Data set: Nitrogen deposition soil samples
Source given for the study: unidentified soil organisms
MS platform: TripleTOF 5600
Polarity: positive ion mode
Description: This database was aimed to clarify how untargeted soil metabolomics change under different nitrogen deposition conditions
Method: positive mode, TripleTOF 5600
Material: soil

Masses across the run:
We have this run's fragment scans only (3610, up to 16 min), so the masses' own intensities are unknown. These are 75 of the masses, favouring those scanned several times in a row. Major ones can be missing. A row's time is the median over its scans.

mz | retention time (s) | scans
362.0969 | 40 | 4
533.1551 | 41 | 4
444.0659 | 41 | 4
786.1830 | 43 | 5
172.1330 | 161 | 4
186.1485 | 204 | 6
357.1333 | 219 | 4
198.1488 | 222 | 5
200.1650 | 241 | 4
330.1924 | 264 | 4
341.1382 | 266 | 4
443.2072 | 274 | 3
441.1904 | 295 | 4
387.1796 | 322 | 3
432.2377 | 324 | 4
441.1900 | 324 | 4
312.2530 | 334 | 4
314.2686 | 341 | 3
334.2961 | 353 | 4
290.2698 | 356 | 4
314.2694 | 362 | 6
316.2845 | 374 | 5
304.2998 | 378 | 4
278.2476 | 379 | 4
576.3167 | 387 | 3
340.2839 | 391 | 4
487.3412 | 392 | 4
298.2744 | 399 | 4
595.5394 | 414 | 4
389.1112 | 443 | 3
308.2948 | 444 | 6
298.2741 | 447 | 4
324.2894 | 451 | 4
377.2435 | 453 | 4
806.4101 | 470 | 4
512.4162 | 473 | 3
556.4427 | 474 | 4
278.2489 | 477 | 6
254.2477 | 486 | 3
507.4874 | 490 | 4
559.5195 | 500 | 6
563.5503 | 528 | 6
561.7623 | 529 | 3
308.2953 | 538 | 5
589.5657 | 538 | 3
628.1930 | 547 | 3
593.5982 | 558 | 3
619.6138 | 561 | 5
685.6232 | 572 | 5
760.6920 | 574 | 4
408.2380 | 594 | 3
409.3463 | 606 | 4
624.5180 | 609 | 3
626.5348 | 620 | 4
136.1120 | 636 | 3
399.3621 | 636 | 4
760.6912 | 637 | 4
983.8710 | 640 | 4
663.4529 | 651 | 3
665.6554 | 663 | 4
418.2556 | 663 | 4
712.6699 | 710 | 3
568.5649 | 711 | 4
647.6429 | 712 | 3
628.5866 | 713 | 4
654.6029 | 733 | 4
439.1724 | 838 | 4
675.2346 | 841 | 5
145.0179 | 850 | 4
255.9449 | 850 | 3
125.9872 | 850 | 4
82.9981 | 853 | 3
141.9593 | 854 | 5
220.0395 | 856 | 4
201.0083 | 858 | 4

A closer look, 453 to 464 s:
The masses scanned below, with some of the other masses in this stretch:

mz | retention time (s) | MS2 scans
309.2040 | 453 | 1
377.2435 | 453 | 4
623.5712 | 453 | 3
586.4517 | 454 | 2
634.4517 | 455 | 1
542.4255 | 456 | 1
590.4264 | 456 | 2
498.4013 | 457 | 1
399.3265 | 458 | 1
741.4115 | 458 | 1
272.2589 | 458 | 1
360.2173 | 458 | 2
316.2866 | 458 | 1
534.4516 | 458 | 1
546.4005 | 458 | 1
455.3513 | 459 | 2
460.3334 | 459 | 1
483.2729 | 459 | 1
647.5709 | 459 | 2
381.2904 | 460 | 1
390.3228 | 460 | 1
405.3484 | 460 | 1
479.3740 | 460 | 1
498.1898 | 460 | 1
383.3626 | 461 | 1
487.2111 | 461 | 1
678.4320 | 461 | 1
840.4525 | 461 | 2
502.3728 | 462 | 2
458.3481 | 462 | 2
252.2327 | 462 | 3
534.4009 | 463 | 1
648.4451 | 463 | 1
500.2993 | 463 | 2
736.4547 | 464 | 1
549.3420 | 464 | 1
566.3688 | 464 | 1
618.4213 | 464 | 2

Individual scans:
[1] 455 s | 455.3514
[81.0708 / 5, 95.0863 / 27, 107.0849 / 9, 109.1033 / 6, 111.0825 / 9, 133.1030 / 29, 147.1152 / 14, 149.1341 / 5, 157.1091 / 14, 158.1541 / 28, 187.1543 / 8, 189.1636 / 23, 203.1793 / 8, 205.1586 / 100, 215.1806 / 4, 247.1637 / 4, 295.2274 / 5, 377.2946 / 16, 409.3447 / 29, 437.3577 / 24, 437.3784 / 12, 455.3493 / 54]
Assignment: Ion formula C30H47O3+; adduct and structure open. Confidence 0.99. Class: Prenol lipids.
Structure candidates, most likely first:
- 0.22 Hederagenin, CC1(C)CCC2(C(=O)O)CCC3(C)C(=CCC4C5(C)CCC(O)C(C)(CO)C5CCC43C)C2C1 as [M+H-H2O]+
- 0.05 Corosolic acid, CC1CCC2(C(=O)O)CCC3(C)C(=CCC4C5(C)CC(O)C(O)C(C)(C)C5CCC43C)C2C1C as [M+H-H2O]+
- 0.04 Maslinic acid, CC1(C)CCC2(C(=O)O)CCC3(C)C(=CCC4C5(C)CC(O)C(O)C(C)(C)C5CCC43C)C2C1 as [M+H-H2O]+
- 0.04 oleanonic acid, CC1(C)CCC2(C(=O)O)CCC3(C)C(=CCC4C5(C)CCC(=O)C(C)(C)C5CCC43C)C2C1 as [M+H]+
- 0.65 something else
Peak formulas, by exact mass:
- 81.0708: C6H9+
- 95.0863: C7H11+
- 107.0849: C8H11+
- 189.1636: C14H21+
- 203.1793: C15H23+
- 205.1586: C14H21O+
- 215.1806: C16H23+
- 295.2274: C18H31O3+
- 409.3447: C29H45O+
- 455.3493: C30H47O3+ (precursor)

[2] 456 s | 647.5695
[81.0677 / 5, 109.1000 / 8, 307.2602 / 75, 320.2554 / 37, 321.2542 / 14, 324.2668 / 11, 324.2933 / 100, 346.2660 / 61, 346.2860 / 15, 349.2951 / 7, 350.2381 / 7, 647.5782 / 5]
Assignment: Best ion formula, uncertain: C40H75N2O4+. A better scan would help confirm this. Confidence 0.78.
Peak formulas, by exact mass:
- 109.1000: C8H13+
- 307.2602: C15H35N2O4+
- 320.2554: C20H34NO2+
- 321.2542: C19H33N2O2+
- 324.2668: C23H34N+
- 647.5782: C40H75N2O4+ (precursor)

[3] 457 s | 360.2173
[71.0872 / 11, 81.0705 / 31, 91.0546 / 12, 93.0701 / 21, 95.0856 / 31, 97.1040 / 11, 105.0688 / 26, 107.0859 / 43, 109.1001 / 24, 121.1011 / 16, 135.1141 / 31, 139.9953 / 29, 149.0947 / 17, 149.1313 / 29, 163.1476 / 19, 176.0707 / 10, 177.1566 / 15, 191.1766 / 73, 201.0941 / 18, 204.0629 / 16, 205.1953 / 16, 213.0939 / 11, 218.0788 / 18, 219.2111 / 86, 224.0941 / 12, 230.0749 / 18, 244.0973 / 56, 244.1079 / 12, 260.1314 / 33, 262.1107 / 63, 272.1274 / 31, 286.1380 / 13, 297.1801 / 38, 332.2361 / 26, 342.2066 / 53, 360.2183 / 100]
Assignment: Best ion formula, uncertain: C21H30NO4+. Confidence 0.58.
Peak formulas, by exact mass:
- 81.0705: C6H9+
- 91.0546: C7H7+
- 93.0701: C7H9+
- 95.0856: C7H11+
- 105.0688: C8H9+
- 107.0859: C8H11+
- 109.1001: C8H13+
- 121.1011: C9H13+
- 149.0947: C10H13O+
- 149.1313: C11H17+
- 163.1476: C12H19+
- 176.0707: C10H10NO2+
- 205.1953: C15H25+
- 219.2111: C16H27+
- 244.0973: C14H14NO3+
- 272.1274: C16H18NO3+
- 342.2066: C21H28NO3+
- 360.2183: C21H30NO4+ (precursor)

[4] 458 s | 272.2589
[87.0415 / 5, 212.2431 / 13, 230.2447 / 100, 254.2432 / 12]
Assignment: Ion formula C16H34NO2+; adduct and structure open. A better scan would help confirm this. Much of the strong signal is not assigned to this ion.

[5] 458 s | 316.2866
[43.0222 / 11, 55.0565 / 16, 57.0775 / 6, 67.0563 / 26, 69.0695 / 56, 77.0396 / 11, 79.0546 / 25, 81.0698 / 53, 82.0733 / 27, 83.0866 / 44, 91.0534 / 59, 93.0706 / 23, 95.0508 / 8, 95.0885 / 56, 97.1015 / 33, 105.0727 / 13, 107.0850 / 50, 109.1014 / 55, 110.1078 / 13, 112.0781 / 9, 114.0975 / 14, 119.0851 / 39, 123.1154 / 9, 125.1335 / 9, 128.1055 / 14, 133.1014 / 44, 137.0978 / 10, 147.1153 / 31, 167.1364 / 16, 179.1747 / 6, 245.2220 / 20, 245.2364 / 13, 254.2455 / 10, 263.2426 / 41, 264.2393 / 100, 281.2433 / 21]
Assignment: Best ion formula, uncertain: C18H38NO3+. A better scan would help confirm this. Confidence 0.85.
Peak formulas, by exact mass:
- 69.0695: C5H9+
- 77.0396: C6H5+
- 79.0546: C6H7+
- 81.0698: C6H9+
- 83.0866: C6H11+
- 91.0534: C7H7+
- 93.0706: C7H9+
- 97.1015: C7H13+
- 107.0850: C8H11+
- 109.1014: C8H13+
- 119.0851: C9H11+
- 123.1154: C9H15+
- 125.1335: C9H17+
- 133.1014: C10H13+
- 147.1153: C11H15+
- 254.2455: C16H32NO+

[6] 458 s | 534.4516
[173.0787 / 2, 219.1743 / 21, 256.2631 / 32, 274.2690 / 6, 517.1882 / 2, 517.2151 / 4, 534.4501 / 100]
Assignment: Best ion formula, uncertain: C33H60NO4+. Confidence 0.52.
Structure candidates for C33H59NO4 [M+H]+, most likely first:
- 0.13 CCCCCCCCCCCCN(CCO)CCOC(=O)CCc1cc(C(C)(C)C)c(O)c(C(C)(C)C)c1 (in silico)
- 0.87 something else
Peak formulas, by exact mass:
- 219.1743: C15H23O+
- 256.2631: C16H34NO+
- 534.4501: C33H60NO4+ (precursor)

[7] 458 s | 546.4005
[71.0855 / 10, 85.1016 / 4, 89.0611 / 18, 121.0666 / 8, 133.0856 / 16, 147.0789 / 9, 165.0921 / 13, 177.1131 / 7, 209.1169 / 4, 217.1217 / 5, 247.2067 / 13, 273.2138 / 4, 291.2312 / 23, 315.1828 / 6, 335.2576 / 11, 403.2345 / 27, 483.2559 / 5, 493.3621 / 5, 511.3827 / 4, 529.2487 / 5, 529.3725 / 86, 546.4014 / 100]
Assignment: C29H56NO8+; most likely C29H52O8 as [M+NH4]+. No structure assigned. Confidence 0.97. Class: Benzene and substituted derivatives.
Structure candidates for C29H52O8 [M+NH4]+, most likely first:
- 0.31 CCCCCCC(C)(C)c1ccc(OCCOCCOCCOCCOCCOCCOCCO)cc1
- 0.15 CCCCCCCCCc1ccc(OCCOCCOCCOCCOCCOCCOCCO)cc1
- 0.05 CCC(C)CCC(CC)c1ccc(OCCOCCOCCOCCOCCOCCOCCO)cc1
- 0.04 CC(C)CCCCCCc1ccc(OCCOCCOCCOCCOCCOCCOCCO)cc1
- 0.45 something else
Peak formulas, by exact mass:
- 71.0855: C5H11+
- 85.1016: C6H13+
- 165.0921: C10H13O2+
- 209.1169: C12H17O3+
- 217.1217: C14H17O2+
- 247.2067: C17H27O+
- 291.2312: C19H31O2+
- 315.1828: C16H27O6+
- 403.2345: C20H35O8+
- 529.3725: C29H53O8+
- 546.4014: C29H56NO8+ (precursor)

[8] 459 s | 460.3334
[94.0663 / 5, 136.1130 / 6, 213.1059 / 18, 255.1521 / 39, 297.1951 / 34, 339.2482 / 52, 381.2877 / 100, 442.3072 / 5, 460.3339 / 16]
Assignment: Small ions: 136.1130 C9H14N+, 94.0663 C6H8N+. Formula: undetermined. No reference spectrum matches.

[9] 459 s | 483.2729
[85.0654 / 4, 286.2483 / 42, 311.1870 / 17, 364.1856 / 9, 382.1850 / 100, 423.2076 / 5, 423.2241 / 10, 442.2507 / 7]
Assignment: Best ion formula, uncertain: C22H44O9P+. A better scan would help confirm this. Much of the strong signal is not assigned to this ion.

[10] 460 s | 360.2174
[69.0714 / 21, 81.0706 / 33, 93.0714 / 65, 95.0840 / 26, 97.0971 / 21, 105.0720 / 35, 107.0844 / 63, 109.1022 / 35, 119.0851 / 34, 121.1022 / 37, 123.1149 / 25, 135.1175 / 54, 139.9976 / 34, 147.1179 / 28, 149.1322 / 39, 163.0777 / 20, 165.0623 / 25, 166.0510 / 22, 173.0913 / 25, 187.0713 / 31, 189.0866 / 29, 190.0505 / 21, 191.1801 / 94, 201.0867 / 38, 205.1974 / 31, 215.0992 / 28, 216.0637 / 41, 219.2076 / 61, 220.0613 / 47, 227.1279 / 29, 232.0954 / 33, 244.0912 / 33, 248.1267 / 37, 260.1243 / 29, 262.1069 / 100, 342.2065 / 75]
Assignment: Neutral losses: H2O to 342.2065. Small ions: 147.1179 C11H15+, 135.1175 C10H15+, 121.1022 C9H13+, 109.1022 C8H13+, 81.0706 C6H9+. Formula: undetermined. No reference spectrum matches.

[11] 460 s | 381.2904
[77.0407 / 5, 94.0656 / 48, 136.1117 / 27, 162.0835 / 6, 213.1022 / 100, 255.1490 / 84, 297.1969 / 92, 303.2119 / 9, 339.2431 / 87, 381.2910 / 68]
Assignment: Tentatively 1,3-bis[2,6-di(propan-2-yl)phenyl]urea, CC(C)c1cccc(C(C)C)c1NC(=O)Nc1c(C(C)C)cccc1C(C)C or a related isomer (C25H36N2O, [M+H]+). Confidence 0.52. Class: Benzene and substituted derivatives.
Structure candidates for C25H36N2O [M+H]+, most likely first:
- 0.37 1,3-bis[2,6-di(propan-2-yl)phenyl]urea, CC(C)c1cccc(C(C)C)c1NC(=O)Nc1c(C(C)C)cccc1C(C)C
- 0.63 something else
Peak formulas, by exact mass:
- 94.0656: C6H8N+
- 136.1117: C9H14N+
- 213.1022: C13H13N2O+
- 255.1490: C16H19N2O+
- 297.1969: C19H25N2O+
- 303.2119: C23H27+
- 339.2431: C22H31N2O+
- 381.2910: C25H37N2O+ (precursor)

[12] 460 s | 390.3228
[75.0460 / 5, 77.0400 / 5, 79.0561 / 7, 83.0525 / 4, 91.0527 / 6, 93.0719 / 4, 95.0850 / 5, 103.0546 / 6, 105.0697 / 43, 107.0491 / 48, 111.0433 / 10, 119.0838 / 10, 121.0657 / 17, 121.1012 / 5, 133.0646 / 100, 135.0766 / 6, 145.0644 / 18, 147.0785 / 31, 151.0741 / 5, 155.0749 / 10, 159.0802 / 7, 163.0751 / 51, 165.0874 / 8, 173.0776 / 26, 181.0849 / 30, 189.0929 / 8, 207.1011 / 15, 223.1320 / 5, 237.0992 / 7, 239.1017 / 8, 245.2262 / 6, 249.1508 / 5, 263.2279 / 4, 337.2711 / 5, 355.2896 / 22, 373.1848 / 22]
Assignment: Small ions: 121.1012 C9H13+, 121.0657 C8H9O+, 105.0697 C8H9+, 103.0546 C8H7+. Formula candidates: C21H44NO5+, score 0.32. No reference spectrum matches.

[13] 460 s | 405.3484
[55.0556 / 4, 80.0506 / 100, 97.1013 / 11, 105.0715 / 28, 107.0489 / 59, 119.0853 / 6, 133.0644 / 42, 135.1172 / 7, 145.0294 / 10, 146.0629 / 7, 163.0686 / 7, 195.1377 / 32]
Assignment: Best ion formula, uncertain: C25H45N2O2+. A better scan would help confirm this. Confidence 0.78.
Peak formulas, by exact mass:
- 55.0556: C4H7+
- 80.0506: C5H6N+
- 97.1013: C7H13+
- 107.0489: C7H7O+
- 119.0853: C9H11+
- 133.0644: C9H9O+
- 135.1172: C10H15+
- 145.0294: C9H5O2+
- 195.1377: C12H19O2+

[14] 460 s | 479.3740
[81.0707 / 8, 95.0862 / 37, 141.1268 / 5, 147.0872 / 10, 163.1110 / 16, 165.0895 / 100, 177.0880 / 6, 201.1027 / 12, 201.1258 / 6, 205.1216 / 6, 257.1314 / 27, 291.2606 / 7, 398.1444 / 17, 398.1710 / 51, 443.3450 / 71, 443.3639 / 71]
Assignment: Best ion formula, uncertain: C29H51O5+. This spectrum alone may not be enough to confirm it.

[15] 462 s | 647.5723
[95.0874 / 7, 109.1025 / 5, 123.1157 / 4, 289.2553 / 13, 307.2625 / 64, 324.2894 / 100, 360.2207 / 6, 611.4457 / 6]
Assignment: Best ion formula, uncertain: C40H75N2O4+. Confidence 0.82.
Peak formulas, by exact mass:
- 109.1025: C8H13+
- 123.1157: C9H15+
- 307.2625: C20H35O2+
- 324.2894: C20H38NO2+

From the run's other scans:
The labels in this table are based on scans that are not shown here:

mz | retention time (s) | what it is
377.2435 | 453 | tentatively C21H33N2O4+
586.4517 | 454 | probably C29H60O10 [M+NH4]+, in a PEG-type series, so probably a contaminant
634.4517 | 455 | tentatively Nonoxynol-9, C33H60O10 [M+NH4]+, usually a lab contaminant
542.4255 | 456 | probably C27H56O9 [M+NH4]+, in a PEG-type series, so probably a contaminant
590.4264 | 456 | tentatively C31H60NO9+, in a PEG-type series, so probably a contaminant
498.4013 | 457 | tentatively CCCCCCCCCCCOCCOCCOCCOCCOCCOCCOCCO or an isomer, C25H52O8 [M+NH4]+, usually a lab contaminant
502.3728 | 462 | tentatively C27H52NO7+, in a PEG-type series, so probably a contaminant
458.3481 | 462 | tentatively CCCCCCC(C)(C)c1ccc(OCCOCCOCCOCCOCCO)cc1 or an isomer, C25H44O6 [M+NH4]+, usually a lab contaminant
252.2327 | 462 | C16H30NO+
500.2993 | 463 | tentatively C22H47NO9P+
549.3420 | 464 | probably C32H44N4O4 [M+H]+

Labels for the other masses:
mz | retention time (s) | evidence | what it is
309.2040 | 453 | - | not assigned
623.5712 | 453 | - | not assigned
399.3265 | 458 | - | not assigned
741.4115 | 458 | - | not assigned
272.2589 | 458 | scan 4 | probably C16H34NO2+ (the spectrum may be mixed)
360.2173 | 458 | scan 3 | tentatively C21H30NO4+
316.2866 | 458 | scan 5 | tentatively C18H38NO3+
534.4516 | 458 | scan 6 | tentatively C33H60NO4+
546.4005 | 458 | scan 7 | probably C29H52O8 [M+NH4]+, in a PEG-type series, so probably a contaminant
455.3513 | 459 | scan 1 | C30H47O3+
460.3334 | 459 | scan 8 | not assigned
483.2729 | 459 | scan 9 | tentatively C22H44O9P+ (the spectrum may be mixed)
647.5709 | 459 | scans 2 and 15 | tentatively C40H75N2O4+
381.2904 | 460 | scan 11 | tentatively 1,3-bis[2,6-di(propan-2-yl)phenyl]urea or an isomer, C25H36N2O [M+H]+, usually a lab contaminant
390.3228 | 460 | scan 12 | not assigned
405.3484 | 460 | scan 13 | tentatively C25H45N2O2+
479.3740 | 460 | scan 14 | tentatively C29H51O5+
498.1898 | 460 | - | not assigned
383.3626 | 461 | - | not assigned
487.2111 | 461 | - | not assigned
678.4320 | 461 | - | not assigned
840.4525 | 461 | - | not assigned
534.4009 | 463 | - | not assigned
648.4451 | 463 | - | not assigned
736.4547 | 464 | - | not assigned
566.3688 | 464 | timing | probably [M+NH4]+ of the molecule that gives 549.3420 (C32H44N4O4)
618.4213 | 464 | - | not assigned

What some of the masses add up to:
- At 464 s, 2 masses probably come from one molecule, C32H44N4O4: 549.3420 [M+H]+ and 566.3688 [M+NH4]+.